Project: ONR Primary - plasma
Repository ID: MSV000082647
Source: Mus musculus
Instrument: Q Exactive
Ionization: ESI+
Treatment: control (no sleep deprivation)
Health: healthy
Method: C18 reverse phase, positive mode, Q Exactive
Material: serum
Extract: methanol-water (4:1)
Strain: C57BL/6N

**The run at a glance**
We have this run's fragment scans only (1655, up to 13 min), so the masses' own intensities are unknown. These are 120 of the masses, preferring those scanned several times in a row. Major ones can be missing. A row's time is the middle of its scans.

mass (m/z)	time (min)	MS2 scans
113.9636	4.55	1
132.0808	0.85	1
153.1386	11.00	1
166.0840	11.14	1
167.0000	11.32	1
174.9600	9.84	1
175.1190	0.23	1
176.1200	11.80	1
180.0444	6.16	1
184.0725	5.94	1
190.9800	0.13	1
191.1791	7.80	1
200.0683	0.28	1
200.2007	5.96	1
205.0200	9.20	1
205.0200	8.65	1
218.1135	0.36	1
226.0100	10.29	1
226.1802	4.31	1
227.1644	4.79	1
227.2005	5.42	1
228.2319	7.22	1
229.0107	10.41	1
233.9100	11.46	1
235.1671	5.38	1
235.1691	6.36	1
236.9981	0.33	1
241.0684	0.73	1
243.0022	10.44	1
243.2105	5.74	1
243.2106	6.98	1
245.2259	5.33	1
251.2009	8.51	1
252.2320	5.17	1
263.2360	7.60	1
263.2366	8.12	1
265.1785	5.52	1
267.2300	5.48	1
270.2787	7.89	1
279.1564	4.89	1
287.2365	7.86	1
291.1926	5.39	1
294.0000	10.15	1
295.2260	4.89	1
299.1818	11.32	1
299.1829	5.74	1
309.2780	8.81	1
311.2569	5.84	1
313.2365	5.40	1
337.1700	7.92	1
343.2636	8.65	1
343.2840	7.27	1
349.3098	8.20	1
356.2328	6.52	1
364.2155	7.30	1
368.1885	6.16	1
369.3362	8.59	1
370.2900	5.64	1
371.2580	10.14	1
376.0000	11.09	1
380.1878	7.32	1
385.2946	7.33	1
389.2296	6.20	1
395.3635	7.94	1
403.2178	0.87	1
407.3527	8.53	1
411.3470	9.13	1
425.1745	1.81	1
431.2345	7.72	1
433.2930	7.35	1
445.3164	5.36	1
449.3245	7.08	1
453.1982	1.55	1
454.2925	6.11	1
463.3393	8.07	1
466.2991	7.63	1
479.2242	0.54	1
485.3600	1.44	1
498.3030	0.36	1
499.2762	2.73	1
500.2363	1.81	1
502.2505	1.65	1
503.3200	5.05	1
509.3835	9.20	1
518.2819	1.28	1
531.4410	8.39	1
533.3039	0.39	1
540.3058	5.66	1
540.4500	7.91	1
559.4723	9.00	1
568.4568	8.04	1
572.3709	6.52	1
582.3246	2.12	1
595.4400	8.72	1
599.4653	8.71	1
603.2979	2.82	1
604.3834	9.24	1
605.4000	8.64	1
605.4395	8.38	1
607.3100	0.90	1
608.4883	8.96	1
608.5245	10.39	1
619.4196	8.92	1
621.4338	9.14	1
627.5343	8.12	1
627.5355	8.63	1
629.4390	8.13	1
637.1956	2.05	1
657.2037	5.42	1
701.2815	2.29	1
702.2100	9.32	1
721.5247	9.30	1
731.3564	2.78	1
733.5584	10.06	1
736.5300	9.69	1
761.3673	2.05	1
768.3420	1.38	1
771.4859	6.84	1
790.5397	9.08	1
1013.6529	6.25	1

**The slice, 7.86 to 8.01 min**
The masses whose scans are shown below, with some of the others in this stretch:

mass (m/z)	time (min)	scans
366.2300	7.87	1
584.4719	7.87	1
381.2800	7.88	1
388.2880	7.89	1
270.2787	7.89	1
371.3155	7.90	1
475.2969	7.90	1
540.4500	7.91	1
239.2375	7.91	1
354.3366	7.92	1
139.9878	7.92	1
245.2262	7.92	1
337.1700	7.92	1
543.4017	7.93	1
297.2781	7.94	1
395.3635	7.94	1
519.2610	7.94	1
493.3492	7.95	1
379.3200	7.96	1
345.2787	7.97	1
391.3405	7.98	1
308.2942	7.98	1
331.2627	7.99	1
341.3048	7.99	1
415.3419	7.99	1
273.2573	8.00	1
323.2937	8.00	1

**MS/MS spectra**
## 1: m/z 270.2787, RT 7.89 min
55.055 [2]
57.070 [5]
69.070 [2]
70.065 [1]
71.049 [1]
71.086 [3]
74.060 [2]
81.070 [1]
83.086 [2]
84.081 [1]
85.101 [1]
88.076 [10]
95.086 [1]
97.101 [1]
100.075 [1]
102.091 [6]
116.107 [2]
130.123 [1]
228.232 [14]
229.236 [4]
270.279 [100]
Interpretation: Ion C17H36NO+, likely [M+H]+ of C17H35NO; structure open.
Peak assignments:
- m/z 55.055 C4H7+
- m/z 57.070 C4H9+
- m/z 69.070 C5H9+
- m/z 70.065 C4H8N+
- m/z 71.049 C4H7O+ (loss of C13H29N)
- m/z 71.086 C5H11+ (loss of C12H25NO)
- m/z 74.060 C3H8NO+ (loss of C14H28)
- m/z 81.070 C6H9+
- m/z 83.086 C6H11+ (loss of C11H25NO)
- m/z 84.081 C5H10N+ (loss of C12H26O)
- m/z 85.101 C6H13+ (loss of C11H23NO)
- m/z 88.076 C4H10NO+ (loss of C13H26)
- m/z 95.086 C7H11+
- m/z 97.101 C7H13+ (loss of C10H23NO)
- m/z 100.075 C5H10NO+ (loss of C12H26)
- m/z 102.091 C5H12NO+ (loss of C12H24)
- m/z 116.107 C6H14NO+ (loss of C11H22)
- m/z 130.123 C7H16NO+ (loss of C10H20)
- m/z 228.232 C14H30NO+ (loss of C3H6)
- m/z 270.279 C17H36NO+ (precursor)

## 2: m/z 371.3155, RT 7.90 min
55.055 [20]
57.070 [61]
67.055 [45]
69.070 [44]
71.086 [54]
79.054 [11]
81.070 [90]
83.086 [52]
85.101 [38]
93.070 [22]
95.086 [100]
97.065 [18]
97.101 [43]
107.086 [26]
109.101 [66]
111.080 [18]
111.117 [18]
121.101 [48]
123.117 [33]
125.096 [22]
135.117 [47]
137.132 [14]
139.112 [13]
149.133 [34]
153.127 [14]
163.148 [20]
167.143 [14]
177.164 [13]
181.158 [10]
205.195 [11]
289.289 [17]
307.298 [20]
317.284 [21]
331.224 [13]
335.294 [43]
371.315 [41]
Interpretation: [M+H]+ of C22H42O4; probably Docosanedioate, O=C(O)CCCCCCCCCCCCCCCCCCCCC(=O)O or a near isomer.
Peak assignments:
- m/z 55.055 C4H7+
- m/z 57.070 C4H9+
- m/z 67.055 C5H7+
- m/z 69.070 C5H9+
- m/z 71.086 C5H11+
- m/z 79.054 C6H7+
- m/z 81.070 C6H9+
- m/z 83.086 C6H11+
- m/z 85.101 C6H13+
- m/z 93.070 C7H9+
- m/z 95.086 C7H11+
- m/z 97.065 C6H9O+
- m/z 97.101 C7H13+
- m/z 107.086 C8H11+
- m/z 109.101 C8H13+
- m/z 111.080 C7H11O+
- m/z 111.117 C8H15+
- m/z 121.101 C9H13+
- m/z 123.117 C9H15+
- m/z 125.096 C8H13O+
- m/z 135.117 C10H15+
- m/z 137.132 C10H17+
- m/z 139.112 C9H15O+
- m/z 149.133 C11H17+
- m/z 153.127 C10H17O+
- m/z 163.148 C12H19+
- m/z 167.143 C11H19O+
- m/z 177.164 C13H21+
- m/z 181.158 C12H21O+ (loss of C10H22O3)
- m/z 289.289 C21H37+
- m/z 307.298 C21H39O+ (loss of CH2O2 + H2O)
- m/z 317.284 C22H37O+ (loss of 3 H2O)
- m/z 335.294 C22H39O2+ (loss of 2 H2O)
- m/z 371.315 C22H43O4+ (precursor)

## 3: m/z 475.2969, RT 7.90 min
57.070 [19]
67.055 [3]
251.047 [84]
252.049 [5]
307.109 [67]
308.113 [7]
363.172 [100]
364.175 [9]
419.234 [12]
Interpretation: Ion C28H44O4P+, likely [M+H]+ of C28H43O4P; structure open. Likely class: Organic phosphoric acids and derivatives.
Peak assignments:
- m/z 57.070 C4H9+
- m/z 251.047 C12H12O4P+
- m/z 307.109 C16H20O4P+ (loss of C12H24)
- m/z 363.172 C20H28O4P+ (loss of C8H16)
- m/z 419.234 C24H36O4P+ (loss of C4H8)

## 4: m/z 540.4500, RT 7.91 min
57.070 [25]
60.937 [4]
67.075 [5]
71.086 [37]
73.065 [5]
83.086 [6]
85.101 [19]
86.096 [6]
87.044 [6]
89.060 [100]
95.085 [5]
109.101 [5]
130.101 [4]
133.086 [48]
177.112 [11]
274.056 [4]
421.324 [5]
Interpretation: [M+NH4]+ of C28H58O8; a weak lead is CCCCCCCCCCCCCCOCCOCCOCCOCCOCCOCCOCCO or something close to it.
Peak assignments:
- m/z 57.070 C4H9+
- m/z 71.086 C5H11+
- m/z 73.065 C4H9O+
- m/z 83.086 C6H11+
- m/z 85.101 C6H13+
- m/z 87.044 C4H7O2+
- m/z 95.085 C7H11+
- m/z 109.101 C8H13+

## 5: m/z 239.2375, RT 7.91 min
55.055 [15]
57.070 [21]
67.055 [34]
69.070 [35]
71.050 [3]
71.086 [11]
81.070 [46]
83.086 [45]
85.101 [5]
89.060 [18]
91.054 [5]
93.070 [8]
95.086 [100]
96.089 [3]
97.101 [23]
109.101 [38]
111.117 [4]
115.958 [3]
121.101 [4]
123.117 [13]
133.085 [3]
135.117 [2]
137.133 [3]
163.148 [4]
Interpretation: The ion is C16H31O+.
Peak assignments:
- m/z 55.055 C4H7+ (loss of C12H24O)
- m/z 57.070 C4H9+ (loss of C12H22O)
- m/z 67.055 C5H7+ (loss of C11H24O)
- m/z 69.070 C5H9+ (loss of C11H22O)
- m/z 71.086 C5H11+ (loss of C11H20O)
- m/z 81.070 C6H9+ (loss of C10H22O)
- m/z 83.086 C6H11+ (loss of C10H20O)
- m/z 85.101 C6H13+ (loss of C10H18O)
- m/z 93.070 C7H9+
- m/z 95.086 C7H11+ (loss of C9H20O)
- m/z 97.101 C7H13+ (loss of C9H18O)
- m/z 109.101 C8H13+ (loss of C8H18O)
- m/z 111.117 C8H15+ (loss of C8H16O)
- m/z 123.117 C9H15+ (loss of C7H16O)

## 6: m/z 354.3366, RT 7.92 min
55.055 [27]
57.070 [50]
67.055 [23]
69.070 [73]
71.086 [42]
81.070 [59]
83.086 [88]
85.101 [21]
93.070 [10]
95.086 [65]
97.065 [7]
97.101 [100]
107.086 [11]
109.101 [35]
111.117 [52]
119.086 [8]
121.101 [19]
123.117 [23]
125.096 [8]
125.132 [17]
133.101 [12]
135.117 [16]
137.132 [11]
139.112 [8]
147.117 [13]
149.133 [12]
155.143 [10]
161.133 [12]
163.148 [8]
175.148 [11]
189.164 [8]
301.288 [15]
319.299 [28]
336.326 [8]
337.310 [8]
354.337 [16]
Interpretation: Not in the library, but it fragments like FA 22:1 amide offset by +15.9949 = +O. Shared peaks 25, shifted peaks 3. Ion C22H44NO2+, neutral C22H43NO2. Probably an extra oxygen (hydroxylated or oxidized form); the site is not known. The link is tentative.
Peak assignments:
- m/z 55.055 C4H7+
- m/z 57.070 C4H9+
- m/z 67.055 C5H7+
- m/z 69.070 C5H9+
- m/z 71.086 C5H11+
- m/z 81.070 C6H9+
- m/z 83.086 C6H11+
- m/z 85.101 C6H13+
- m/z 93.070 C7H9+
- m/z 95.086 C7H11+
- m/z 97.065 C6H9O+
- m/z 97.101 C7H13+
- m/z 107.086 C8H11+
- m/z 109.101 C8H13+
- m/z 111.117 C8H15+
- m/z 121.101 C9H13+
- m/z 123.117 C9H15+
- m/z 125.096 C8H13O+
- m/z 125.132 C9H17+
- m/z 135.117 C10H15+
- m/z 137.132 C10H17+
- m/z 139.112 C9H15O+
- m/z 149.133 C11H17+
- m/z 163.148 C12H19+
- m/z 319.299 C22H39O+ (loss of H2O + NH3)
- m/z 337.310 C22H41O2+ (loss of NH3)
- m/z 354.337 C22H44NO2+ (precursor)

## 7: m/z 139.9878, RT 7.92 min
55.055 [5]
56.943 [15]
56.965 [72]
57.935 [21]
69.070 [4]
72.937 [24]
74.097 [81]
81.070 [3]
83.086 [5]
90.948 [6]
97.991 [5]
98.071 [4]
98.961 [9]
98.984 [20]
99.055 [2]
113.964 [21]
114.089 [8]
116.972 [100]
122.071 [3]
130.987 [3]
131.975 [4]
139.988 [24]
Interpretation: Likely inorganic or metal-containing ion.

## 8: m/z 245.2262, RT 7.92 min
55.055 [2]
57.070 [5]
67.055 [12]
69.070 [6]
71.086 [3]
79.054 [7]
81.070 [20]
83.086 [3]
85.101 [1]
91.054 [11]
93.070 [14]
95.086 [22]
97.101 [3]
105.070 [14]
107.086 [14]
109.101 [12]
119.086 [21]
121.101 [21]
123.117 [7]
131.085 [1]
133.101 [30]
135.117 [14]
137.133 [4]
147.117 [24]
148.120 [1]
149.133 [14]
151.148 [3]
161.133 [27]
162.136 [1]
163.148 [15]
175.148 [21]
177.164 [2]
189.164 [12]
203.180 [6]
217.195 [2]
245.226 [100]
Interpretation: The ion is C18H29+.
Peak assignments:
- m/z 55.055 C4H7+ (loss of C14H22)
- m/z 57.070 C4H9+ (loss of C14H20)
- m/z 67.055 C5H7+ (loss of C13H22)
- m/z 69.070 C5H9+ (loss of C13H20)
- m/z 71.086 C5H11+ (loss of C13H18)
- m/z 79.054 C6H7+ (loss of C12H22)
- m/z 81.070 C6H9+ (loss of C12H20)
- m/z 83.086 C6H11+ (loss of C12H18)
- m/z 85.101 C6H13+ (loss of C12H16)
- m/z 91.054 C7H7+ (loss of C11H22)
- m/z 93.070 C7H9+ (loss of C11H20)
- m/z 95.086 C7H11+ (loss of C11H18)
- m/z 97.101 C7H13+ (loss of C11H16)
- m/z 105.070 C8H9+ (loss of C10H20)
- m/z 107.086 C8H11+ (loss of C10H18)
- m/z 109.101 C8H13+ (loss of C10H16)
- m/z 119.086 C9H11+ (loss of C9H18)
- m/z 121.101 C9H13+ (loss of C9H16)
- m/z 123.117 C9H15+ (loss of C9H14)
- m/z 133.101 C10H13+ (loss of C8H16)
- m/z 135.117 C10H15+ (loss of C8H14)
- m/z 137.133 C10H17+ (loss of C8H12)
- m/z 147.117 C11H15+ (loss of C7H14)
- m/z 149.133 C11H17+ (loss of C7H12)
- m/z 151.148 C11H19+ (loss of C7H10)
- m/z 161.133 C12H17+ (loss of C6H12)
- m/z 163.148 C12H19+ (loss of C6H10)
- m/z 175.148 C13H19+ (loss of C5H10)
- m/z 177.164 C13H21+ (loss of C5H8)
- m/z 189.164 C14H21+ (loss of C4H8)
- m/z 203.180 C15H23+ (loss of C3H6)
- m/z 217.195 C16H25+ (loss of C2H4)
- m/z 245.226 C18H29+ (precursor)

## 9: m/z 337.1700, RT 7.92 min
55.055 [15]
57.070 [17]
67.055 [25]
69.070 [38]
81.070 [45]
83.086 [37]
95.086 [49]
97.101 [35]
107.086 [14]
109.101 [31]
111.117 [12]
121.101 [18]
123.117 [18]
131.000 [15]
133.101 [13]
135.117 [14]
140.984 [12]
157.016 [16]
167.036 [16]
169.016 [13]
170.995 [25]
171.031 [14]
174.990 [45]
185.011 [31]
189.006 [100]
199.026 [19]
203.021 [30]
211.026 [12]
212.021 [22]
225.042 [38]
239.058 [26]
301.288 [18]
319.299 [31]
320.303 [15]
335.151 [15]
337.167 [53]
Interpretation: Low-mass fragments fit 135.117 C10H15+, 133.101 C10H13+, 123.117 C9H15+, 121.101 C9H13+, 111.117 C8H15+, 109.101 C8H13+, 107.086 C8H11+, 97.101 C7H13+, 95.086 C7H11+, 83.086 C6H11+, 81.070 C6H9+, 69.070 C5H9+, 67.055 C5H7+, 57.070 C4H9+, 55.055 C4H7+. No confident formula. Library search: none.

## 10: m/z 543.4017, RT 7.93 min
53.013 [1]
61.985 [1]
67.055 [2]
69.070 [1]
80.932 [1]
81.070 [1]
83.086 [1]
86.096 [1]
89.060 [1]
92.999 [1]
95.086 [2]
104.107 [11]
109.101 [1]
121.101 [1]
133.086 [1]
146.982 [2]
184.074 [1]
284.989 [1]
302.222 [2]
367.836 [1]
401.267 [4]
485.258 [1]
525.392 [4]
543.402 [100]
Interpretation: Mass differences fit H2O to 525.392. Low-mass fragments fit 133.086 C6H13O3+, 121.101 C9H13+, 109.101 C8H13+, 104.107 C5H14NO+, 95.086 C7H11+, 89.060 C4H9O2+, 86.096 C5H12N+, 83.086 C6H11+, 81.070 C6H9+, 69.070 C5H9+, 67.055 C5H7+, 53.013 C2HN2+. No confident formula. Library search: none.

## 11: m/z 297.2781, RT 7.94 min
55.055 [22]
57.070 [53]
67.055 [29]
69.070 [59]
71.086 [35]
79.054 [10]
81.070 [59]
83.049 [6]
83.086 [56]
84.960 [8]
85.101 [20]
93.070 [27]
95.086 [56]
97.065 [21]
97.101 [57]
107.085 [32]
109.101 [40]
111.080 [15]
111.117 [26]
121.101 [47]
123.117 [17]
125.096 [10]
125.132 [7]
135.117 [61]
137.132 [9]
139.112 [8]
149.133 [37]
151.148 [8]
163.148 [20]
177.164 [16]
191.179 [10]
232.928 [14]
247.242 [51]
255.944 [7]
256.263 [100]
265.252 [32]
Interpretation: The ion is C19H37O2+.
Peak assignments:
- m/z 55.055 C4H7+
- m/z 57.070 C4H9+
- m/z 67.055 C5H7+
- m/z 69.070 C5H9+
- m/z 71.086 C5H11+
- m/z 79.054 C6H7+
- m/z 81.070 C6H9+
- m/z 83.049 C5H7O+
- m/z 83.086 C6H11+
- m/z 85.101 C6H13+
- m/z 93.070 C7H9+
- m/z 95.086 C7H11+
- m/z 97.065 C6H9O+
- m/z 97.101 C7H13+
- m/z 107.085 C8H11+
- m/z 109.101 C8H13+ (loss of C11H24O2)
- m/z 111.080 C7H11O+ (loss of C12H26O)
- m/z 111.117 C8H15+ (loss of C11H22O2)
- m/z 121.101 C9H13+
- m/z 123.117 C9H15+ (loss of C10H22O2)
- m/z 125.096 C8H13O+ (loss of C11H24O)
- m/z 125.132 C9H17+ (loss of C10H20O2)
- m/z 135.117 C10H15+
- m/z 137.132 C10H17+ (loss of C9H20O2)
- m/z 139.112 C9H15O+ (loss of C10H22O)
- m/z 149.133 C11H17+
- m/z 151.148 C11H19+ (loss of C8H18O2)
- m/z 163.148 C12H19+
- m/z 247.242 C18H31+
- m/z 265.252 C18H33O+ (loss of CH4O)

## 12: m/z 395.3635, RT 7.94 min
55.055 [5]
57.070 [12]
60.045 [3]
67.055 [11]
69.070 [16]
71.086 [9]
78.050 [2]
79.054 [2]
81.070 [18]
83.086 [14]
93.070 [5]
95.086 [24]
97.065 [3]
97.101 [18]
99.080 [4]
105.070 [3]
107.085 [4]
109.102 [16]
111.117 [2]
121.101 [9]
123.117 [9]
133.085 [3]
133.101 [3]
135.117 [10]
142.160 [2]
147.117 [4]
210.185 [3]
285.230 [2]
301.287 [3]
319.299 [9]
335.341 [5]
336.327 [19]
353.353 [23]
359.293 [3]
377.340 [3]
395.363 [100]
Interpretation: Best ion formula, uncertain: C24H47N2O2+.
Peak assignments:
- m/z 55.055 C4H7+
- m/z 57.070 C4H9+
- m/z 60.045 C2H6NO+
- m/z 67.055 C5H7+
- m/z 69.070 C5H9+
- m/z 71.086 C5H11+
- m/z 79.054 C6H7+
- m/z 81.070 C6H9+
- m/z 83.086 C6H11+
- m/z 93.070 C7H9+
- m/z 95.086 C7H11+
- m/z 97.065 C6H9O+
- m/z 97.101 C7H13+
- m/z 99.080 C6H11O+
- m/z 105.070 C8H9+
- m/z 107.085 C8H11+
- m/z 109.102 C8H13+
- m/z 111.117 C8H15+
- m/z 121.101 C9H13+
- m/z 123.117 C9H15+
- m/z 133.101 C10H13+
- m/z 135.117 C10H15+
- m/z 142.160 C9H20N+
- m/z 147.117 C11H15+
- m/z 210.185 C13H24NO+ (loss of C11H23NO)
- m/z 319.299 C22H39O+ (loss of C2H8N2O)
- m/z 335.341 C22H43N2+ (loss of C2H4O2)
- m/z 336.327 C22H42NO+ (loss of C2H5NO)
- m/z 353.353 C22H45N2O+ (loss of C2H2O)
- m/z 395.363 C24H47N2O2+ (precursor)

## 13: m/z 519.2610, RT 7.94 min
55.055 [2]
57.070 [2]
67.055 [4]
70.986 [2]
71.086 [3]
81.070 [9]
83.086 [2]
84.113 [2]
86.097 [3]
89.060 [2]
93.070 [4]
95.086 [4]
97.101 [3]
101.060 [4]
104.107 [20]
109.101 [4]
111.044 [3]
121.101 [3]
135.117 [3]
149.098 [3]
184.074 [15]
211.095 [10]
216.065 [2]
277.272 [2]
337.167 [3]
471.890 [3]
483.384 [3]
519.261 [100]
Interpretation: Elutes with scan 3, and together they fit one molecule, C28H43O4P, as [M+H]+ there and [M+2Na-H]+ here. Without that clue: Low-mass fragments fit 135.117 C10H15+, 121.101 C9H13+, 111.044 C6H7O2+, 109.101 C8H13+, 104.107 C5H14NO+, 101.060 C5H9O2+, 97.101 C7H13+, 95.086 C7H11+, 93.070 C7H9+, 89.060 C4H9O2+, 86.097 C5H12N+, 83.086 C6H11+, 81.070 C6H9+, 71.086 C5H11+, 67.055 C5H7+, 57.070 C4H9+, 55.055 C4H7+. No confident formula. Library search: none.

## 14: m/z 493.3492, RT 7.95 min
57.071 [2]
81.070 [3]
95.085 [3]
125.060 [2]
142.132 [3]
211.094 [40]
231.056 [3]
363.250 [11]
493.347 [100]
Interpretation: Low-mass fragments fit 125.060 C7H9O2+, 95.085 C7H11+, 81.070 C6H9+, 57.071 C4H9+. Candidate ion formulas, none certain: C27H50NaO6+ 0.20. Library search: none.

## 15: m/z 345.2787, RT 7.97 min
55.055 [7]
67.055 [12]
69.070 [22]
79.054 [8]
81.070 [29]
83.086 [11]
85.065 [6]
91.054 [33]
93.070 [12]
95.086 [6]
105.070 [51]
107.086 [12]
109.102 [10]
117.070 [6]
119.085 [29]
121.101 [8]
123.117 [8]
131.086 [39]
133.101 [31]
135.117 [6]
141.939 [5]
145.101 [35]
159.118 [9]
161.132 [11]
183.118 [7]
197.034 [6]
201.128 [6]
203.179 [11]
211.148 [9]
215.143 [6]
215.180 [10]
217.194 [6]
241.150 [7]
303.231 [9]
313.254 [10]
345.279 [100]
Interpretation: A weak lead: FA 22:4;O methyl ester, C23H38O3, [M+H-H2O]+.
Peak assignments:
- m/z 55.055 C4H7+
- m/z 67.055 C5H7+
- m/z 69.070 C5H9+
- m/z 79.054 C6H7+
- m/z 81.070 C6H9+
- m/z 83.086 C6H11+
- m/z 85.065 C5H9O+
- m/z 91.054 C7H7+
- m/z 93.070 C7H9+
- m/z 95.086 C7H11+
- m/z 105.070 C8H9+
- m/z 107.086 C8H11+
- m/z 109.102 C8H13+
- m/z 117.070 C9H9+
- m/z 119.085 C9H11+
- m/z 121.101 C9H13+
- m/z 123.117 C9H15+
- m/z 131.086 C10H11+
- m/z 133.101 C10H13+
- m/z 135.117 C10H15+
- m/z 145.101 C11H13+
- m/z 159.118 C12H15+ (loss of C11H22O2)
- m/z 161.132 C12H17+ (loss of C11H20O2)
- m/z 201.128 C14H17O+ (loss of C9H20O)
- m/z 203.179 C15H23+ (loss of C8H14O2)
- m/z 215.143 C15H19O+ (loss of C8H18O)
- m/z 215.180 C16H23+ (loss of C7H14O2)
- m/z 303.231 C20H31O2+ (loss of C3H6)
- m/z 345.279 C23H37O2+ (precursor)

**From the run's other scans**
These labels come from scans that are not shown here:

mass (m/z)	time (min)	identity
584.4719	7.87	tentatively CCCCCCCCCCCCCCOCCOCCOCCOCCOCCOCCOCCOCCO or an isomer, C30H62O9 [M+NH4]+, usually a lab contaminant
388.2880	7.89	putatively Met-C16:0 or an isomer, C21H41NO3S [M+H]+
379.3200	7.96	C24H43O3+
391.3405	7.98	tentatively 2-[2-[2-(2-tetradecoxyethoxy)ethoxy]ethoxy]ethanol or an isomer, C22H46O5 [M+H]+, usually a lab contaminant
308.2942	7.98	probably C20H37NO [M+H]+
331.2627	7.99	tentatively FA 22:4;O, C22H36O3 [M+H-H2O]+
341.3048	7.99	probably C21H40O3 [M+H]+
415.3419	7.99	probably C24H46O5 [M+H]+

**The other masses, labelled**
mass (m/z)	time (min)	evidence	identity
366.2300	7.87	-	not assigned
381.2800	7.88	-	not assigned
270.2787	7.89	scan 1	probably C17H35NO [M+H]+
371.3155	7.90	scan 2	likely Docosanedioate or an isomer, C22H42O4 [M+H]+
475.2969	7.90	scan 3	probably C28H43O4P [M+H]+
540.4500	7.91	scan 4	tentatively CCCCCCCCCCCCCCOCCOCCOCCOCCOCCOCCOCCO or an isomer, C28H58O8 [M+NH4]+, usually a lab contaminant
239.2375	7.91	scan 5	C16H31O+
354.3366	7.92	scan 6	C22H44NO2+
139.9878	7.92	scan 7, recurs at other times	probably an inorganic or metal-containing ion (perhaps background, or a peak's tail)
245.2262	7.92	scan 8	C18H29+
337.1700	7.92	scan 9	not assigned
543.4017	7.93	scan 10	not assigned
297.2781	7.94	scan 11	C19H37O2+
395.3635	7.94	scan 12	tentatively C24H47N2O2+
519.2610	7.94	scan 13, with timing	probably [M+2Na-H]+ of the molecule that gives 475.2969 (C28H43O4P)
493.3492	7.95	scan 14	not assigned
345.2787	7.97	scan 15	tentatively FA 22:4;O methyl ester, C23H38O3 [M+H-H2O]+
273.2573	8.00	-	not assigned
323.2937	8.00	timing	probably [M+H-H2O]+ of the molecule that gives 341.3048 (C21H40O3)

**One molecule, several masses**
- At 7.90 min, 2 masses probably come from one molecule, C28H43O4P: 475.2969 [M+H]+ and 519.2610 [M+2Na-H]+.
- At 7.99 min, 2 masses probably come from one molecule, C21H40O3: 341.3048 [M+H]+ and 323.2937 [M+H-H2O]+.